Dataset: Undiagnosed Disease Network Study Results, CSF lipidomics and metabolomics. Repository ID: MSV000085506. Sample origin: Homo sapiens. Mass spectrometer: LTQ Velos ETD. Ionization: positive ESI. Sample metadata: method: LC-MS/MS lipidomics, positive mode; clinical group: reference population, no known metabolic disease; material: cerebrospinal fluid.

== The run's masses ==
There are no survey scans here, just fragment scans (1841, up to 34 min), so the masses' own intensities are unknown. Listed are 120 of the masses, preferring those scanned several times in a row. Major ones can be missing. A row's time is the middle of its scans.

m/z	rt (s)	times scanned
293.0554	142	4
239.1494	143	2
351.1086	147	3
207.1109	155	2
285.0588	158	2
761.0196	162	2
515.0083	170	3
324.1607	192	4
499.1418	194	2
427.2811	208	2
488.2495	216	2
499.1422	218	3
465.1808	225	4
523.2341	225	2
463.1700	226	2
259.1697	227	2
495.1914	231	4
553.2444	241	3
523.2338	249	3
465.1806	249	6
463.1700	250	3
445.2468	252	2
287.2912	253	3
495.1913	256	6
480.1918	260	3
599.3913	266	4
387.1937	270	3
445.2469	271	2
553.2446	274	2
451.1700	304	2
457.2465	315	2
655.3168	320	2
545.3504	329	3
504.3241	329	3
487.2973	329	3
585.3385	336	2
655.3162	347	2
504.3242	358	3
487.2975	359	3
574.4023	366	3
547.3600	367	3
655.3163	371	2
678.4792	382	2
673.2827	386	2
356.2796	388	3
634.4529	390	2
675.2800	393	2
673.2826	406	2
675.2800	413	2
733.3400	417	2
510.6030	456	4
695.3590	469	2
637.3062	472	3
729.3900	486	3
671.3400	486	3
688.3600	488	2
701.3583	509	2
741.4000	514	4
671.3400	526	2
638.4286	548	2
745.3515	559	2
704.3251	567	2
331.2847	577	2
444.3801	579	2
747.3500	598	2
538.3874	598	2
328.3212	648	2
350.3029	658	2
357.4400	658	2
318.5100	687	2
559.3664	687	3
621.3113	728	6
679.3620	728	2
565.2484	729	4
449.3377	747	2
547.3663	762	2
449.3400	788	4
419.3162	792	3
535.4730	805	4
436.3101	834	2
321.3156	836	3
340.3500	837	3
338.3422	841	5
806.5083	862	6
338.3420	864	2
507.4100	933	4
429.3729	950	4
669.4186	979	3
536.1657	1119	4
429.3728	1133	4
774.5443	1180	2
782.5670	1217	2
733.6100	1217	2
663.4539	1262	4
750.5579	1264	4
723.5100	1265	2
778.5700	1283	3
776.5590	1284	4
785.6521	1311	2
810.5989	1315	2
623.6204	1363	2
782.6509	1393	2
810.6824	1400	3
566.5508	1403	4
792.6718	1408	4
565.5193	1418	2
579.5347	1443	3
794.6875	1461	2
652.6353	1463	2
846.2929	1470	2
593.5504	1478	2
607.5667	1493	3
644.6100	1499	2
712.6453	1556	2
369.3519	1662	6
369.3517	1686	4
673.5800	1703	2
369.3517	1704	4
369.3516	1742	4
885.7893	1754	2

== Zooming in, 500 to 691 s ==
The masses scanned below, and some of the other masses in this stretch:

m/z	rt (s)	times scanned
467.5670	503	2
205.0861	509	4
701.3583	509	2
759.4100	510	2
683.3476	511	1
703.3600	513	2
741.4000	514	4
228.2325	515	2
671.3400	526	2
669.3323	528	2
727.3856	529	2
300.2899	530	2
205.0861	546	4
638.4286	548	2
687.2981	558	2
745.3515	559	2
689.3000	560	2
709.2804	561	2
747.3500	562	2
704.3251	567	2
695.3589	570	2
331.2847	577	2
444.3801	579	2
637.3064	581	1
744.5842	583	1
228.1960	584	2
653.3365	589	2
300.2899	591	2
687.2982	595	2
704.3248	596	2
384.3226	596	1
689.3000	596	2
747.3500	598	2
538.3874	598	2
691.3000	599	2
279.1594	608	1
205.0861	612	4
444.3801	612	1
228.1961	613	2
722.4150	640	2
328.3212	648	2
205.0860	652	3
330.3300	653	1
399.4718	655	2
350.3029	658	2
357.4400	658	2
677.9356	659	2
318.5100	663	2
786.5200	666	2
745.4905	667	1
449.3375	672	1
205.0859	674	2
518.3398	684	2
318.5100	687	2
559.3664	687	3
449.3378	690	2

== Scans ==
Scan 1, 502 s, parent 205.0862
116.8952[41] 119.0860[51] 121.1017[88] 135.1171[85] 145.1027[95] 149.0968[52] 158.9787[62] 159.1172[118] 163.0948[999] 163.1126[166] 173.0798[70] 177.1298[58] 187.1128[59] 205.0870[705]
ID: Tentative composition C12H13O3+. This scan alone may not settle the call.

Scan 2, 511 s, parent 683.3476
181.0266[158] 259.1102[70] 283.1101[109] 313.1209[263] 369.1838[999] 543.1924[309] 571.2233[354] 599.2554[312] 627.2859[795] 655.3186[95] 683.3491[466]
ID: Neutral losses: C4H8 to 627.2859. Tentative composition C35H57O9P2+. Another ion of the same compound would help confirm this. Estimated probability 0.73.

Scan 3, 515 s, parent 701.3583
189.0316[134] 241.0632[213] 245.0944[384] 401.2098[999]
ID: Tentative composition C35H59O10P2+. Estimated probability 0.75.

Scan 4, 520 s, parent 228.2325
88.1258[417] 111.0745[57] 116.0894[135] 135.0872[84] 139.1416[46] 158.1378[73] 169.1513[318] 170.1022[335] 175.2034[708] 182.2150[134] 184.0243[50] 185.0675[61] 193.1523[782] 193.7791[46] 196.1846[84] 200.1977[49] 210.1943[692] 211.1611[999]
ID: Tentative composition C14H30NO+.

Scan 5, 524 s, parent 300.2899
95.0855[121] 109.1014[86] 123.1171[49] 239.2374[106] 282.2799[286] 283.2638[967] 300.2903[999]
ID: Neutral losses: NH3 to 283.2638, H2O to 282.2799. [M+H]+ of C18H37NO2; probably Palmitoylethanolamide, CCCCCCCCCCCCCCCC(=O)NCCO or a near isomer. Estimated probability 0.75. Class: Organonitrogen compounds.

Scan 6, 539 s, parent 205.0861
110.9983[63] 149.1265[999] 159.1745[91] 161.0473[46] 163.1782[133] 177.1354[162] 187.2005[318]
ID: Tentative composition C12H13O3+. This scan alone may not settle the call. Much of the strong signal is not assigned to this ion.

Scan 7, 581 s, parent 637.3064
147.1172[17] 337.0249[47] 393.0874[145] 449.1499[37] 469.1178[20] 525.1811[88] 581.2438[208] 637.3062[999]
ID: Neutral losses: C4H8 to 581.2438. By mass alone: 147.1172 C11H15+. Tentative formulas, best first: C33H51O8P2+, score 0.18.

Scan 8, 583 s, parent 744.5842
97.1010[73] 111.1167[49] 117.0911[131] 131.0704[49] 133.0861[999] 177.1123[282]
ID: Tentatively CCCCCCCCCCCCCCCCOCCOCCOCCOCCOCCOCCOCCOCCOCCOCCOCCO or a related isomer (C38H78O12, [M+NH4]+). Estimated probability 0.62. Class: Organooxygen compounds.

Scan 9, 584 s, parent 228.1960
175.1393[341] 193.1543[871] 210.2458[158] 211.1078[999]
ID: Tentative composition C13H26NO2+. This scan alone may not settle the call. Much of the strong signal is not assigned to this ion.

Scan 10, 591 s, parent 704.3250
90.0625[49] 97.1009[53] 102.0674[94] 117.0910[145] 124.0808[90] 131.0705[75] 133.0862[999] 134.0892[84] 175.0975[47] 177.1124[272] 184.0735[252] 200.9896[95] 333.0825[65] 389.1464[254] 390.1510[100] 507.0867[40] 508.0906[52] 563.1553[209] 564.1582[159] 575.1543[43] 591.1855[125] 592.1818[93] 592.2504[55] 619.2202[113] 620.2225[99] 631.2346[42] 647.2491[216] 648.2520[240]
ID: By mass alone: 133.0862 C6H13O3+, 131.0705 C6H11O3+, 97.1009 C7H13+. Possible markers: 133.0862 (polyethylene glycol unit).

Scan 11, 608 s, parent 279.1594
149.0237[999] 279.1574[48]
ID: Tentatively Dibutyl phthalate, CCCCOC(=O)c1ccccc1C(=O)OCCCC or a related isomer (C16H22O4, [M+H]+). Estimated probability 0.52. Class: Benzene and substituted derivatives.

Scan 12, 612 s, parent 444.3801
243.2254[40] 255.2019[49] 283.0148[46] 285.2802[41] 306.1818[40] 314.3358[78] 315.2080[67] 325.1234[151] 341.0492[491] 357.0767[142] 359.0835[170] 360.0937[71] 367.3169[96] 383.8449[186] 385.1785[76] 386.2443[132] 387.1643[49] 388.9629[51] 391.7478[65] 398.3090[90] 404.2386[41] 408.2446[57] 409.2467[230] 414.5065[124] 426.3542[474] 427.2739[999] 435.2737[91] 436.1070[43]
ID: Reads as siloxane background ion. This scan alone may not settle the call. Estimated probability 0.93.

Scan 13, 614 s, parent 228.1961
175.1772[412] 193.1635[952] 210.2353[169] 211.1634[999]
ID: Tentative composition C13H26NO2+. Much of the strong signal is not assigned to this ion.

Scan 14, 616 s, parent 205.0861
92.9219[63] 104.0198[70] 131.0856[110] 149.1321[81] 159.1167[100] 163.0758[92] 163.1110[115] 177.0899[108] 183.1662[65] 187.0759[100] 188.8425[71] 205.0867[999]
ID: Neutral losses: H2O to 187.0759, C2H2O to 163.0758, C2H2O3 to 131.0856. Tentative composition C12H13O3+.

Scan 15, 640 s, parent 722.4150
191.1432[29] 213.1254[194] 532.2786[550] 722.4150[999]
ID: Tentatively Antioxidant TH-1790, Cc1cc(C(C)(C)C)c(O)c(C)c1Cn1c(=O)n(Cc2c(C)cc(C(C)(C)C)c(O)c2C)c(=O)n(Cc2c(C)cc(C(C)(C)C)c(O)c2C)c1=O (C42H57N3O6, [M+Na]+). Estimated probability 0.57.
Structure candidates for C42H57N3O6 [M+Na]+, most likely first: Antioxidant TH-1790, Cc1cc(C(C)(C)C)c(O)c(C)c1Cn1c(=O)n(Cc2c(C)cc(C(C)(C)C)c(O)c2C)c(=O)n(Cc2c(C)cc(C(C)(C)C)c(O)c2C)c1=O, p=0.57 | CCc1cc(Cn2c(=O)n(Cc3cc(CC)c(O)c(C(C)(C)C)c3)c(=O)n(Cc3cc(CC)c(O)c(C(C)(C)C)c3)c2=O)cc(C(C)(C)C)c1O, p=0.04 | CC(C)c1cc(Cn2c(=O)n(Cc3cc(C(C)C)c(O)c(C(C)C)c3)c(=O)n(Cc3cc(C(C)C)c(O)c(C(C)C)c3)c2=O)cc(C(C)C)c1O, p=0.04 | not listed, p=0.35

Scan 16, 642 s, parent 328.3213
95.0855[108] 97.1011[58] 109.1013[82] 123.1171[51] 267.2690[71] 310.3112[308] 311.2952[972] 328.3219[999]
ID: Neutral losses: NH3 to 311.2952, H2O to 310.3112. [M+H]+ of C20H41NO2; probably NAE 18:0, CCCCCCCCCCCCCCCCCC(=O)NCCO or a near isomer. Estimated probability 0.70. Class: Organonitrogen compounds.

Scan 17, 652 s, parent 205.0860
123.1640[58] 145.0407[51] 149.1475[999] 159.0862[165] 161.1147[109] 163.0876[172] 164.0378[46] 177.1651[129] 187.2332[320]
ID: Tentative composition C12H13O3+. This scan alone may not settle the call. Much of the strong signal is not assigned to this ion.

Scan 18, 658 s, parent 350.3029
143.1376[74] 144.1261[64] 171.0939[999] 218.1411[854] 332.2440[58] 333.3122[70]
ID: Composition C20H41NNaO2+; not identified further. Another ion of the same compound would help confirm this. Much of the strong signal is not assigned to this ion.

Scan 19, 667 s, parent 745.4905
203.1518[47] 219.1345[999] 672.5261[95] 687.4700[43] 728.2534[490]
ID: Tentative composition C44H65N4O6+. Another ion of the same compound would help confirm this. Estimated probability 0.65.

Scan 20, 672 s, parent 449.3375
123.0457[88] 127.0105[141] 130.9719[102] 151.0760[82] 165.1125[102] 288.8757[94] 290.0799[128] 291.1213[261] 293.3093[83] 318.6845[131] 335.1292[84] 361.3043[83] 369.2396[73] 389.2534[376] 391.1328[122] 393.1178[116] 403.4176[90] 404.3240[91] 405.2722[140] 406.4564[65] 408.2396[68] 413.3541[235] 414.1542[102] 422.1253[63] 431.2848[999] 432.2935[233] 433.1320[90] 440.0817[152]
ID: Tentative composition C26H45N2O4+. This scan alone may not settle the call.

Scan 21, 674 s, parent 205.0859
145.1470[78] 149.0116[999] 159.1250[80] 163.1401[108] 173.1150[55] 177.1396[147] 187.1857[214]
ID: Tentative composition C12H13O3+. This scan alone may not settle the call. Much of the strong signal is not assigned to this ion.

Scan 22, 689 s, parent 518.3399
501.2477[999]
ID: Tentative composition C30H49NO4P+. Another ion of the same compound would help confirm this. Much of the strong signal is not assigned to this ion.

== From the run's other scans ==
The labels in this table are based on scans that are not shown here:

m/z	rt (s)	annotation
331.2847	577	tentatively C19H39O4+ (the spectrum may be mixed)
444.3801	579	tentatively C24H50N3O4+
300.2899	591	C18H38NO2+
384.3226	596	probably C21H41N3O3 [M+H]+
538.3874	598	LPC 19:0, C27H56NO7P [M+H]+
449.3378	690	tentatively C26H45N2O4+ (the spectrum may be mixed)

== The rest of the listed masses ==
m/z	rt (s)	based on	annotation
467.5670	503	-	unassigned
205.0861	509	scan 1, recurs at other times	tentatively C12H13O3+ (perhaps background, or a peak's tail)
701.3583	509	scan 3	tentatively C35H59O10P2+
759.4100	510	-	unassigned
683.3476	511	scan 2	tentatively C35H57O9P2+
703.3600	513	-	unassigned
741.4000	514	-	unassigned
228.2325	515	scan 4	tentatively C14H30NO+
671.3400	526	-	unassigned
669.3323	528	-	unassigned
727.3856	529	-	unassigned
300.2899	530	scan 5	likely Palmitoylethanolamide or an isomer, C18H37NO2 [M+H]+
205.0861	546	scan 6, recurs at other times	tentatively C12H13O3+ (the spectrum may be mixed) (perhaps background, or a peak's tail)
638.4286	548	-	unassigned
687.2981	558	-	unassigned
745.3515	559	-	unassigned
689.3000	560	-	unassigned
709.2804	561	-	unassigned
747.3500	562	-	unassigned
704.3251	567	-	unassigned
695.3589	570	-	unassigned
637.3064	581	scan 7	unassigned
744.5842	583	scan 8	tentatively CCCCCCCCCCCCCCCCOCCOCCOCCOCCOCCOCCOCCOCCOCCOCCOCCO or an isomer, C38H78O12 [M+NH4]+, usually a lab contaminant
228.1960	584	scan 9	tentatively C13H26NO2+ (the spectrum may be mixed)
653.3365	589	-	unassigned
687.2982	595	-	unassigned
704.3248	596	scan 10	unassigned
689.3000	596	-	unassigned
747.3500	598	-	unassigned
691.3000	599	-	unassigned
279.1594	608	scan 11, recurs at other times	tentatively Dibutyl phthalate or an isomer, C16H22O4 [M+H]+, usually a lab contaminant (perhaps background, or a peak's tail)
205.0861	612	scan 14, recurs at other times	tentatively C12H13O3+ (perhaps background, or a peak's tail)
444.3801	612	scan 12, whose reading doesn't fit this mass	unassigned
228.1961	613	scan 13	tentatively C13H26NO2+ (the spectrum may be mixed)
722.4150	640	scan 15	tentatively Antioxidant TH-1790, C42H57N3O6 [M+Na]+, usually a lab contaminant
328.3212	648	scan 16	likely NAE 18:0 or an isomer, C20H41NO2 [M+H]+
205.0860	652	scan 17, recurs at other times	tentatively C12H13O3+ (the spectrum may be mixed) (perhaps background, or a peak's tail)
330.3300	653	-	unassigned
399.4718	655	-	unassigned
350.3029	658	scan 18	probably C20H41NNaO2+ (the spectrum may be mixed)
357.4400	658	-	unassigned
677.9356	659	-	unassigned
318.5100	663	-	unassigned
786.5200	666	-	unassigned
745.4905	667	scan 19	tentatively C44H65N4O6+
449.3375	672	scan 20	tentatively C26H45N2O4+
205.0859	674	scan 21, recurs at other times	tentatively C12H13O3+ (the spectrum may be mixed) (perhaps background, or a peak's tail)
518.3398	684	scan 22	tentatively C30H49NO4P+ (the spectrum may be mixed)
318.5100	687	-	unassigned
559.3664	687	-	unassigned